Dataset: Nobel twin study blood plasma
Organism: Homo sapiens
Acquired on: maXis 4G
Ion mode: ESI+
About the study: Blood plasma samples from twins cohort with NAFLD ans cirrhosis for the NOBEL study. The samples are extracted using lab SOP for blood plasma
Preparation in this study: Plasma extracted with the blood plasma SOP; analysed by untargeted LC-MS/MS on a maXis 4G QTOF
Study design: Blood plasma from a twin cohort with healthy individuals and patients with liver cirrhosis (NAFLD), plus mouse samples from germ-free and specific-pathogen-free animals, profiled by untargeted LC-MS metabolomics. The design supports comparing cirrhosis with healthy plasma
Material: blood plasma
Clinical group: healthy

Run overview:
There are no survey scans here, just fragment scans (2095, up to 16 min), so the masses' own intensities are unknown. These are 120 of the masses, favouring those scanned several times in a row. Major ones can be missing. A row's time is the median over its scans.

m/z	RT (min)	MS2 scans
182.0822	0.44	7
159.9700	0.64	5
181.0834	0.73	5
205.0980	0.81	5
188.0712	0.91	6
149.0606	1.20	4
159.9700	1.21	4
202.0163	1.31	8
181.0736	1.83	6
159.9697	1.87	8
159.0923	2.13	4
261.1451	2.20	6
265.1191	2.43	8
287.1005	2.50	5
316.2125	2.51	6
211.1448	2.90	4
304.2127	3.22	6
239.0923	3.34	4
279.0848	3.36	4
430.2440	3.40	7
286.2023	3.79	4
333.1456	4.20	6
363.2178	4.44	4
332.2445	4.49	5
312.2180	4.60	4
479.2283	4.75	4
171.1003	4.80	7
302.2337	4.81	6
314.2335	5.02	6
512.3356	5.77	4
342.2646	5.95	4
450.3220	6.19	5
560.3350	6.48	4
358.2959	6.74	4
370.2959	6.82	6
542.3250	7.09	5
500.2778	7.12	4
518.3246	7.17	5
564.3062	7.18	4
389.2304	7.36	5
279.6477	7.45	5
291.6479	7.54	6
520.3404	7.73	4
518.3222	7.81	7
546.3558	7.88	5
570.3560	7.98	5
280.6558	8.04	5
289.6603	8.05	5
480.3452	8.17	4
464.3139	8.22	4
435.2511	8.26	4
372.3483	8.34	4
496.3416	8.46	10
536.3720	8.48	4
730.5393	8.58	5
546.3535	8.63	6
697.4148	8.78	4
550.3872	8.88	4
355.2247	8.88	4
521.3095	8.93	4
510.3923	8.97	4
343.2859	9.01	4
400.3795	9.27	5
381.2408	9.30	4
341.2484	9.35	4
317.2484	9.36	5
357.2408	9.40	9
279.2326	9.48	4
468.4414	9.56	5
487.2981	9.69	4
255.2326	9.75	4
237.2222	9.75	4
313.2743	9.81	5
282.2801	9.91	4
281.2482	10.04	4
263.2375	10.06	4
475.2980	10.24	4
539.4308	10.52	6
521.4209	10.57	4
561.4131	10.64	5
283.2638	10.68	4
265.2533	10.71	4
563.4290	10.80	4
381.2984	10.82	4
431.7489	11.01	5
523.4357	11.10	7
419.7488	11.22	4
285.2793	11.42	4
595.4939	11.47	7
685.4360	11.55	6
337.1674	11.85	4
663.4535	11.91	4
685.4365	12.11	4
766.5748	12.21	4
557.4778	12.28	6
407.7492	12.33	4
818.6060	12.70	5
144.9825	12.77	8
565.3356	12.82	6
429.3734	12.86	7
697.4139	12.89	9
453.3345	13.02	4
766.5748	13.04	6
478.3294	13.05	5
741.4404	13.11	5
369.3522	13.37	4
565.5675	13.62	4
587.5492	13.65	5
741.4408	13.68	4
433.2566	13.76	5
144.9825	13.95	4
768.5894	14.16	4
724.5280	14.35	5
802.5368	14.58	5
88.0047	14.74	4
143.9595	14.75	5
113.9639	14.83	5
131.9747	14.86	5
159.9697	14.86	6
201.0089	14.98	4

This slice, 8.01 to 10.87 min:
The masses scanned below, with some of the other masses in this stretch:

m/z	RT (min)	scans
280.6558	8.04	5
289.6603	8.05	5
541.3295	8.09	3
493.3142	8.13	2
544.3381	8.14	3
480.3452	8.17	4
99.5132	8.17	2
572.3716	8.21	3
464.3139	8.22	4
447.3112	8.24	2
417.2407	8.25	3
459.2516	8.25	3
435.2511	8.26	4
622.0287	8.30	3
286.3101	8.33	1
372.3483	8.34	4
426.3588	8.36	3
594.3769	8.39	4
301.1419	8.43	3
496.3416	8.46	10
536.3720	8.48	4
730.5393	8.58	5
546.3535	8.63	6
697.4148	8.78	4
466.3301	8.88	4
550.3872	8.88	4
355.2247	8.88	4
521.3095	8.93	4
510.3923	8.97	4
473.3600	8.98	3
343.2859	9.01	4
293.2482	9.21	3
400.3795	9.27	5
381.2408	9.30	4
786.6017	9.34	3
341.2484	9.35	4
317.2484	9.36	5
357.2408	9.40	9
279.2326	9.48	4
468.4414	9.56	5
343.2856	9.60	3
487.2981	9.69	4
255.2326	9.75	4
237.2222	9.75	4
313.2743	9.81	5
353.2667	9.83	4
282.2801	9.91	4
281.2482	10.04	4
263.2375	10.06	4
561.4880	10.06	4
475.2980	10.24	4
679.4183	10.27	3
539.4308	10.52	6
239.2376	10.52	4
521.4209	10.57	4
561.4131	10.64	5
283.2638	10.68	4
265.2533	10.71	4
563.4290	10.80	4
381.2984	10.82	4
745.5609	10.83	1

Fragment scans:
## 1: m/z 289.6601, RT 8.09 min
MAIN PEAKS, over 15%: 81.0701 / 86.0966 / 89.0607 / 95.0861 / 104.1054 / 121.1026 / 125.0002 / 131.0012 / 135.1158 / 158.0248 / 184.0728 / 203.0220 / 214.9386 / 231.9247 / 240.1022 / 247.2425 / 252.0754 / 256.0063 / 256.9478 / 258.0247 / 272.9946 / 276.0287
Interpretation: Fragments with one fitting formula: 89.0607 C4H9O2+, 86.0966 C5H12N+, 81.0701 C6H9+. Often a marker: 89.0607 (polyethylene glycol unit); isomers are possible. Formula: undetermined. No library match.

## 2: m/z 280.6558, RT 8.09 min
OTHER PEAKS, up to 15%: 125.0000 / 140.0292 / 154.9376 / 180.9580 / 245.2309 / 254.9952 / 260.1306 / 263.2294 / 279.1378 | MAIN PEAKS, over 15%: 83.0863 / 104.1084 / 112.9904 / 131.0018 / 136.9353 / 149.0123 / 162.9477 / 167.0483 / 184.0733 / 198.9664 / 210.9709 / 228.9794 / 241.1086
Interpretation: Reads as inorganic or metal-containing ion. A better scan would help confirm this. (p = 0.78)

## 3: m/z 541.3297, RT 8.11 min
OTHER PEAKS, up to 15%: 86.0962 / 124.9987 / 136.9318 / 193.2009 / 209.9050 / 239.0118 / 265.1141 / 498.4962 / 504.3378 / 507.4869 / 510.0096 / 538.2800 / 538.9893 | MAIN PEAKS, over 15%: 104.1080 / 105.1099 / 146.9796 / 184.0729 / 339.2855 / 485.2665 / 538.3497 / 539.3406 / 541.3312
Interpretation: Precursor loses C4H8 to 485.2665. Fragments with one fitting formula: 104.1080 C5H14NO+, 86.0962 C5H12N+. Often a marker: 104.1080 (choline); isomers are possible. Formula: undetermined. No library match.

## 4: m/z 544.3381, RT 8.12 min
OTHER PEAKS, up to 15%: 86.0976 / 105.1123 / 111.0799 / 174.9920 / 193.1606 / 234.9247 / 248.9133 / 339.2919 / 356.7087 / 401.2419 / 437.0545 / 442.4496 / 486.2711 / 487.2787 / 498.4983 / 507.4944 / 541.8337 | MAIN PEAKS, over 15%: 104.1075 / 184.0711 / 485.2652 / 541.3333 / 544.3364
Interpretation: Probably LPC 18:1, C26H52NO7P, as [M+Na]+. (p = 0.74).
Fragment ions:
544.3364: C26H52NNaO7P+ (precursor)
485.2652: C23H43NaO7P+ loss of C3H9N
339.2919: C21H39O3+
193.1606: C13H21O+
104.1075: C5H14NO+
86.0976: C5H12N+

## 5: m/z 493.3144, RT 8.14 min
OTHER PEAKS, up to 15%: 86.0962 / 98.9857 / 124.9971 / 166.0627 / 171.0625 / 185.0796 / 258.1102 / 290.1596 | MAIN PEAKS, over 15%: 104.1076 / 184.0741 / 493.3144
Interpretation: Fragments with one fitting formula: 104.1076 C5H14NO+, 86.0962 C5H12N+. Often a marker: 104.1076 (choline); isomers are possible. Formula: undetermined. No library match.

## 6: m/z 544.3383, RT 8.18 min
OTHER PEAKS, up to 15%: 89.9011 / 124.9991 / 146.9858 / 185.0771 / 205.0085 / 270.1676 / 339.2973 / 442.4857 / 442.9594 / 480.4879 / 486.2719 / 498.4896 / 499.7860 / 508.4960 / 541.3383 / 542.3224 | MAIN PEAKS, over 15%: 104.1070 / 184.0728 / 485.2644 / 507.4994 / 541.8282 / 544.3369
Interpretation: Ion formula C26H52NNaO7P+; adduct and structure open. (p = 0.98). Class: Glycerophospholipids. A better scan would help confirm this.
Fragment ions:
544.3369: C26H52NNaO7P+ (precursor)
485.2644: C23H43NaO7P+ loss of C3H9N
270.1676: C12H25NNaO4+
146.9858: C4H4O4P+
104.1070: C5H14NO+

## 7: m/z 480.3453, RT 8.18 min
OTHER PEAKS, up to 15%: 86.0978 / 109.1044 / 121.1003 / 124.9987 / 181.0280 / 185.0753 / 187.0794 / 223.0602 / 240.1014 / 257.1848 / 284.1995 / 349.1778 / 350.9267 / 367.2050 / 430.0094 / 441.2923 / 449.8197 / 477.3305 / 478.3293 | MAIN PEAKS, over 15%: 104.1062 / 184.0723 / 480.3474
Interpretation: Ion formula C24H51NO6P+; adduct and structure open.

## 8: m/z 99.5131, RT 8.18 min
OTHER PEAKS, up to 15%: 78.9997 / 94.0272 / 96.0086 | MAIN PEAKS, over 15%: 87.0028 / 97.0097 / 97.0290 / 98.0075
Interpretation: Formula: undetermined. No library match.

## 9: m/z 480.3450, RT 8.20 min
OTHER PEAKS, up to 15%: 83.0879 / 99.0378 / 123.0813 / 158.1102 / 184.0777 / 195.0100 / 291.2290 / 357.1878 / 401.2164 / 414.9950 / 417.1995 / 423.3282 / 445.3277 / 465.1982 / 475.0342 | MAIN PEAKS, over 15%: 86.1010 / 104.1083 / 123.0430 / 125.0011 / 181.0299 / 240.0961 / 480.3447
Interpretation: Likely formula C24H50NO6P ([M+H]+, ion C24H51NO6P+).

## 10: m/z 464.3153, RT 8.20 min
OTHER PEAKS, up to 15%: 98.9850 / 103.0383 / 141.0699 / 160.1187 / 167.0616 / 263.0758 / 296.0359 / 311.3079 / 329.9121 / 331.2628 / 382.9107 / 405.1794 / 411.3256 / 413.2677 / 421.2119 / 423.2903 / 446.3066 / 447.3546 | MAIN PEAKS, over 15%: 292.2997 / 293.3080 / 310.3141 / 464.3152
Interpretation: Ion formula C23H47NO6P+; adduct and structure open. A better scan would help confirm this.

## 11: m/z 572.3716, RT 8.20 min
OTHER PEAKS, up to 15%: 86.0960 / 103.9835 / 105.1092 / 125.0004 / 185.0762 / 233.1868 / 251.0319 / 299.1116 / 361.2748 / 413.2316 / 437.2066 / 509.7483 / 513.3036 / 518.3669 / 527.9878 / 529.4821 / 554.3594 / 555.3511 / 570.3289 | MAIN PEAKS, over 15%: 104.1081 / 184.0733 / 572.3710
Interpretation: Likely formula C30H54NO7P ([M+H]+, ion C30H55NO7P+). A better scan would help confirm this. (p = 0.77).
Fragment ions:
572.3710: C30H55NO7P+ (precursor)
251.0319: C8H12O7P+
184.0733: C5H15NO4P+
125.0004: C2H6O4P+
104.1081: C5H14NO+
86.0960: C5H12N+

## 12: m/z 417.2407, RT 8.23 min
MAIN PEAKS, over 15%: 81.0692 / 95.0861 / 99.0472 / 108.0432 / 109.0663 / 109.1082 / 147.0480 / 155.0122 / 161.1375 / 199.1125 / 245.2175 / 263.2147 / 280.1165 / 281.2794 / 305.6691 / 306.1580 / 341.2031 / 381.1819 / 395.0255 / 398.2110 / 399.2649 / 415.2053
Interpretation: Fragments with one fitting formula: 95.0861 C7H11+. Formula: undetermined. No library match.

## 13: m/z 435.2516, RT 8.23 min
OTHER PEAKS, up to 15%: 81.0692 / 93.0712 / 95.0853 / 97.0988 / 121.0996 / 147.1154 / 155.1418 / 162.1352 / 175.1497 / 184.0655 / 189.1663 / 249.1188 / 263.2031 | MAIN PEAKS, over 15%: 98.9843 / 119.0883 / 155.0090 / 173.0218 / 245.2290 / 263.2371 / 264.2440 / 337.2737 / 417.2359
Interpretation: Probably LPA 18:2, C21H39O7P, as [M+H]+. (p = 0.74).
Fragment ions:
337.2737: C21H37O3+ loss of H3PO4
263.2371: C18H31O+
263.2031: C17H27O2+
175.1497: C13H19+
173.0218: C3H10O6P+
98.9843: H4O4P+
95.0853: C7H11+
93.0712: C7H9+

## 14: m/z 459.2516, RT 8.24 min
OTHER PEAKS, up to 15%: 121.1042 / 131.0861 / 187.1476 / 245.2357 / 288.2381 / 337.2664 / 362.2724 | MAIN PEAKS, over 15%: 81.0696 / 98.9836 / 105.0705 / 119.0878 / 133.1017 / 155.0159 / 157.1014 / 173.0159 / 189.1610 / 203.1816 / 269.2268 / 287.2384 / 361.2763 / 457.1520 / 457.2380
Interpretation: Tentative composition C23H40O7P+.

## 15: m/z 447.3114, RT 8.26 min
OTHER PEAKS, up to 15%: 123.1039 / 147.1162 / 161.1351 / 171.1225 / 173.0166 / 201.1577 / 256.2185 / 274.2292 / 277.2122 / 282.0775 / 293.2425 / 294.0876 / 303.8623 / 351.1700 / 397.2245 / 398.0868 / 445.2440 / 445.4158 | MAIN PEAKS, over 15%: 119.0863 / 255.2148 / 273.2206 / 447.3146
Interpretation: Tentative composition C27H43O5+.

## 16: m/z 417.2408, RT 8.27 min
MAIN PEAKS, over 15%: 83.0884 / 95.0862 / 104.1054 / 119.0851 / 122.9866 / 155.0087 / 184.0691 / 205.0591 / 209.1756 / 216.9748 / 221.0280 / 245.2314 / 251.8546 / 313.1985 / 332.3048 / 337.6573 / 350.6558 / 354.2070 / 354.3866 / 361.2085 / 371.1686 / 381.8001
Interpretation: Tentative composition C21H38O6P+. A better scan would help confirm this. Much of the strong signal is not assigned to this ion.

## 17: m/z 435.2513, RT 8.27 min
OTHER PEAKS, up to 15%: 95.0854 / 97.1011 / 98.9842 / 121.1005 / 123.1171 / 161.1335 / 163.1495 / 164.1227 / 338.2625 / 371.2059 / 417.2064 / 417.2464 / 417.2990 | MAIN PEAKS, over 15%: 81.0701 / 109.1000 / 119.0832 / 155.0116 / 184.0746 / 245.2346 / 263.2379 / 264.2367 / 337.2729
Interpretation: Probably LPA 18:2, C21H39O7P, as [M+H]+. (p = 0.74).
Fragment ions:
263.2379: C18H31O+
163.1495: C12H19+
161.1335: C12H17+
155.0116: C3H8O5P+
123.1171: C9H15+
98.9842: H4O4P+
97.1011: C7H13+
95.0854: C7H11+
81.0701: C6H9+

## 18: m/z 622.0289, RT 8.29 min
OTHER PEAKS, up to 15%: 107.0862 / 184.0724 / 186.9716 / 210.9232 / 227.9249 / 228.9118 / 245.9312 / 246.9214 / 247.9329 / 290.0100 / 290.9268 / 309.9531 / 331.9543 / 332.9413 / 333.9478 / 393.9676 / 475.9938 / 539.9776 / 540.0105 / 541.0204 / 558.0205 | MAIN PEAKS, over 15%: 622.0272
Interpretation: Fragments with one fitting formula: 107.0862 C8H11+. Formula: undetermined. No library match.

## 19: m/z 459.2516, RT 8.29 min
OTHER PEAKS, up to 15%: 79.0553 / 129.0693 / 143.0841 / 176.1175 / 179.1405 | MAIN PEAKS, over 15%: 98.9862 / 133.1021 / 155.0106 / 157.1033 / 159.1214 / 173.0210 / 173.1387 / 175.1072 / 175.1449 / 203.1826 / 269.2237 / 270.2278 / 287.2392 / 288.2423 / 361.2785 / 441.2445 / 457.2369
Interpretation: Tentative composition C21H41NaO7P+. A better scan would help confirm this.

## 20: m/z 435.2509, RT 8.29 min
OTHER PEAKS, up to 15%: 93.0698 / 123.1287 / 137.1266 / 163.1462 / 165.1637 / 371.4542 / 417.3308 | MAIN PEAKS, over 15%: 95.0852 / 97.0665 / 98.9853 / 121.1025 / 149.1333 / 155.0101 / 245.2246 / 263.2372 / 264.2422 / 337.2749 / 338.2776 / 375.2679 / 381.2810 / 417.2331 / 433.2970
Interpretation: Probably LPA 18:2, C21H39O7P, as [M+H]+. (p = 0.74).
Fragment ions:
337.2749: C21H37O3+ loss of H3PO4
263.2372: C18H31O+
165.1637: C12H21+
155.0101: C3H8O5P+
149.1333: C11H17+
121.1025: C9H13+
98.9853: H4O4P+
95.0852: C7H11+
93.0698: C7H9+

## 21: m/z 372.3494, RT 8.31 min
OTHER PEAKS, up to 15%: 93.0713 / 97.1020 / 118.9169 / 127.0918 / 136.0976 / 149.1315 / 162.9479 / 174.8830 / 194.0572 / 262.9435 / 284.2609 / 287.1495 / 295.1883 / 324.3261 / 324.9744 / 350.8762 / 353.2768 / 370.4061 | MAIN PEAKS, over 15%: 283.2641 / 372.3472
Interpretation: Tentative composition C22H46NO3+. A better scan would help confirm this. (p = 0.87).
Fragment ions:
372.3472: C22H46NO3+ (precursor)
324.3261: C21H42NO+ loss of CH4O2
284.2609: C17H34NO2+ loss of C5H12O
283.2641: C18H35O2+ loss of C4H11NO

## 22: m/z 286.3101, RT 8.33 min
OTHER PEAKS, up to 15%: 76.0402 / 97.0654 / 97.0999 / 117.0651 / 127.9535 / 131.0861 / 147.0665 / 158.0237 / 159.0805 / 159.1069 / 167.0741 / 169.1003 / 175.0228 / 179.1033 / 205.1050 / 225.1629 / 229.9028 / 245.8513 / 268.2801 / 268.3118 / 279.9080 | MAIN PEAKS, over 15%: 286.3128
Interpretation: Fragments with one fitting formula: 76.0402 C2H6NO2+. Formula: undetermined. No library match.

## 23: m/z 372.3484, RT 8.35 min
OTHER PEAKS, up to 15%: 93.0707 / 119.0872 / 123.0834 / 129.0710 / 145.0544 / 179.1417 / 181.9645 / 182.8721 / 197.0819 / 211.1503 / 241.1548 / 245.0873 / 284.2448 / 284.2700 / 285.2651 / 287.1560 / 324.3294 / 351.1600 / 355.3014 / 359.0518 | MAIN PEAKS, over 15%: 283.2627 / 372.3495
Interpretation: Tentative composition C22H46NO3+. A better scan would help confirm this.

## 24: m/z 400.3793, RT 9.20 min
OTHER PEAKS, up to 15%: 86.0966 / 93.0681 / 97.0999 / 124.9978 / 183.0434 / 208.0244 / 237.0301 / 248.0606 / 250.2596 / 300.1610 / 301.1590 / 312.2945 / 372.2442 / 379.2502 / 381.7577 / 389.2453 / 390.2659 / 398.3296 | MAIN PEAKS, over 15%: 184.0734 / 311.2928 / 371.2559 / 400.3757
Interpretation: Fragments with one fitting formula: 86.0966 C5H12N+. Formula: undetermined. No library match.

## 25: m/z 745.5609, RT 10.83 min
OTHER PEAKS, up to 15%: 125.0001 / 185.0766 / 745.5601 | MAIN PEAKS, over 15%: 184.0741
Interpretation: Tentative composition C41H79NO8P+.

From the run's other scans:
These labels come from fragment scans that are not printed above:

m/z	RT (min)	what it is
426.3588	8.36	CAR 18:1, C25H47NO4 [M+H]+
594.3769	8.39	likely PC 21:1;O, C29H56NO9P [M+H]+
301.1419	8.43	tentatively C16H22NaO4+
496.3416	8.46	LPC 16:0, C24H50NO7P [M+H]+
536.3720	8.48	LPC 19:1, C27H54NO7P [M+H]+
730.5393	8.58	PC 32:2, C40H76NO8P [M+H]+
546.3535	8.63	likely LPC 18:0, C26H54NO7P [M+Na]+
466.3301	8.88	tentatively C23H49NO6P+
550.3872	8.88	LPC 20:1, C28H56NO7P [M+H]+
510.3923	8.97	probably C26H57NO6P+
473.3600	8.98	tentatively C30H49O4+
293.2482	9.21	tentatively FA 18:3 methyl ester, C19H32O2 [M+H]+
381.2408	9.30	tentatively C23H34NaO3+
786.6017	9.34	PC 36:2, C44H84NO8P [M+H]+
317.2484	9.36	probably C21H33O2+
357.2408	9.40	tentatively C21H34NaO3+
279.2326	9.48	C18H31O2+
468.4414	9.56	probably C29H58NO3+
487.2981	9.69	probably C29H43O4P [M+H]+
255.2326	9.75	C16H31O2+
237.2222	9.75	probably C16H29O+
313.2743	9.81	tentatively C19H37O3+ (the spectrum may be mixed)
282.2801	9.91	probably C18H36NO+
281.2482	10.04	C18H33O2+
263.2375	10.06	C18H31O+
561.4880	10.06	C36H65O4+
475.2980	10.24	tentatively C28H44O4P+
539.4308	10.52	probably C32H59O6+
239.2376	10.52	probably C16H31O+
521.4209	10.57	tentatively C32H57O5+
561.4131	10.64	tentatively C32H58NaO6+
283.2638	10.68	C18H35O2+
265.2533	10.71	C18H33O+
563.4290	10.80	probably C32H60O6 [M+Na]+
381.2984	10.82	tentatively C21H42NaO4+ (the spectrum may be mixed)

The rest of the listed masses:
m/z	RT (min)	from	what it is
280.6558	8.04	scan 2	probably an inorganic or metal-containing ion
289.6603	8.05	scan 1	unknown
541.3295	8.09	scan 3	unknown
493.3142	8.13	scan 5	unknown
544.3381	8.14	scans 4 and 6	likely LPC 18:1, C26H52NO7P [M+Na]+
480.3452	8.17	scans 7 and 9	probably C24H50NO6P [M+H]+
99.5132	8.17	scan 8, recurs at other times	unknown (perhaps background, or a peak's tail)
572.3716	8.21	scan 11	probably C30H54NO7P [M+H]+
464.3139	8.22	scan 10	probably C23H47NO6P+
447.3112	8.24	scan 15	tentatively C27H43O5+
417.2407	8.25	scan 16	tentatively C21H38O6P+ (the spectrum may be mixed)
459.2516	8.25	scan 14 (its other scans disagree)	tentatively C23H40O7P+
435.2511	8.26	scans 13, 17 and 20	likely LPA 18:2, C21H39O7P [M+H]+
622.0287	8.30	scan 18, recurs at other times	unknown (perhaps background, or a peak's tail)
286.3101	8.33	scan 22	unknown
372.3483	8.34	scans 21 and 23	tentatively C22H46NO3+
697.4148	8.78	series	likely an ethoxylated polymer, in a series 44.026 Da apart in neutral mass
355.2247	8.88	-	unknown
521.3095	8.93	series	likely an ethoxylated polymer, in a series 44.026 Da apart in neutral mass
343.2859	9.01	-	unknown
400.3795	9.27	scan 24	unknown
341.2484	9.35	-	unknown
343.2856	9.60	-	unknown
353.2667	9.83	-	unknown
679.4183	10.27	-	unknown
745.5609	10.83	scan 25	perhaps an isotope peak of C41H79NO8P+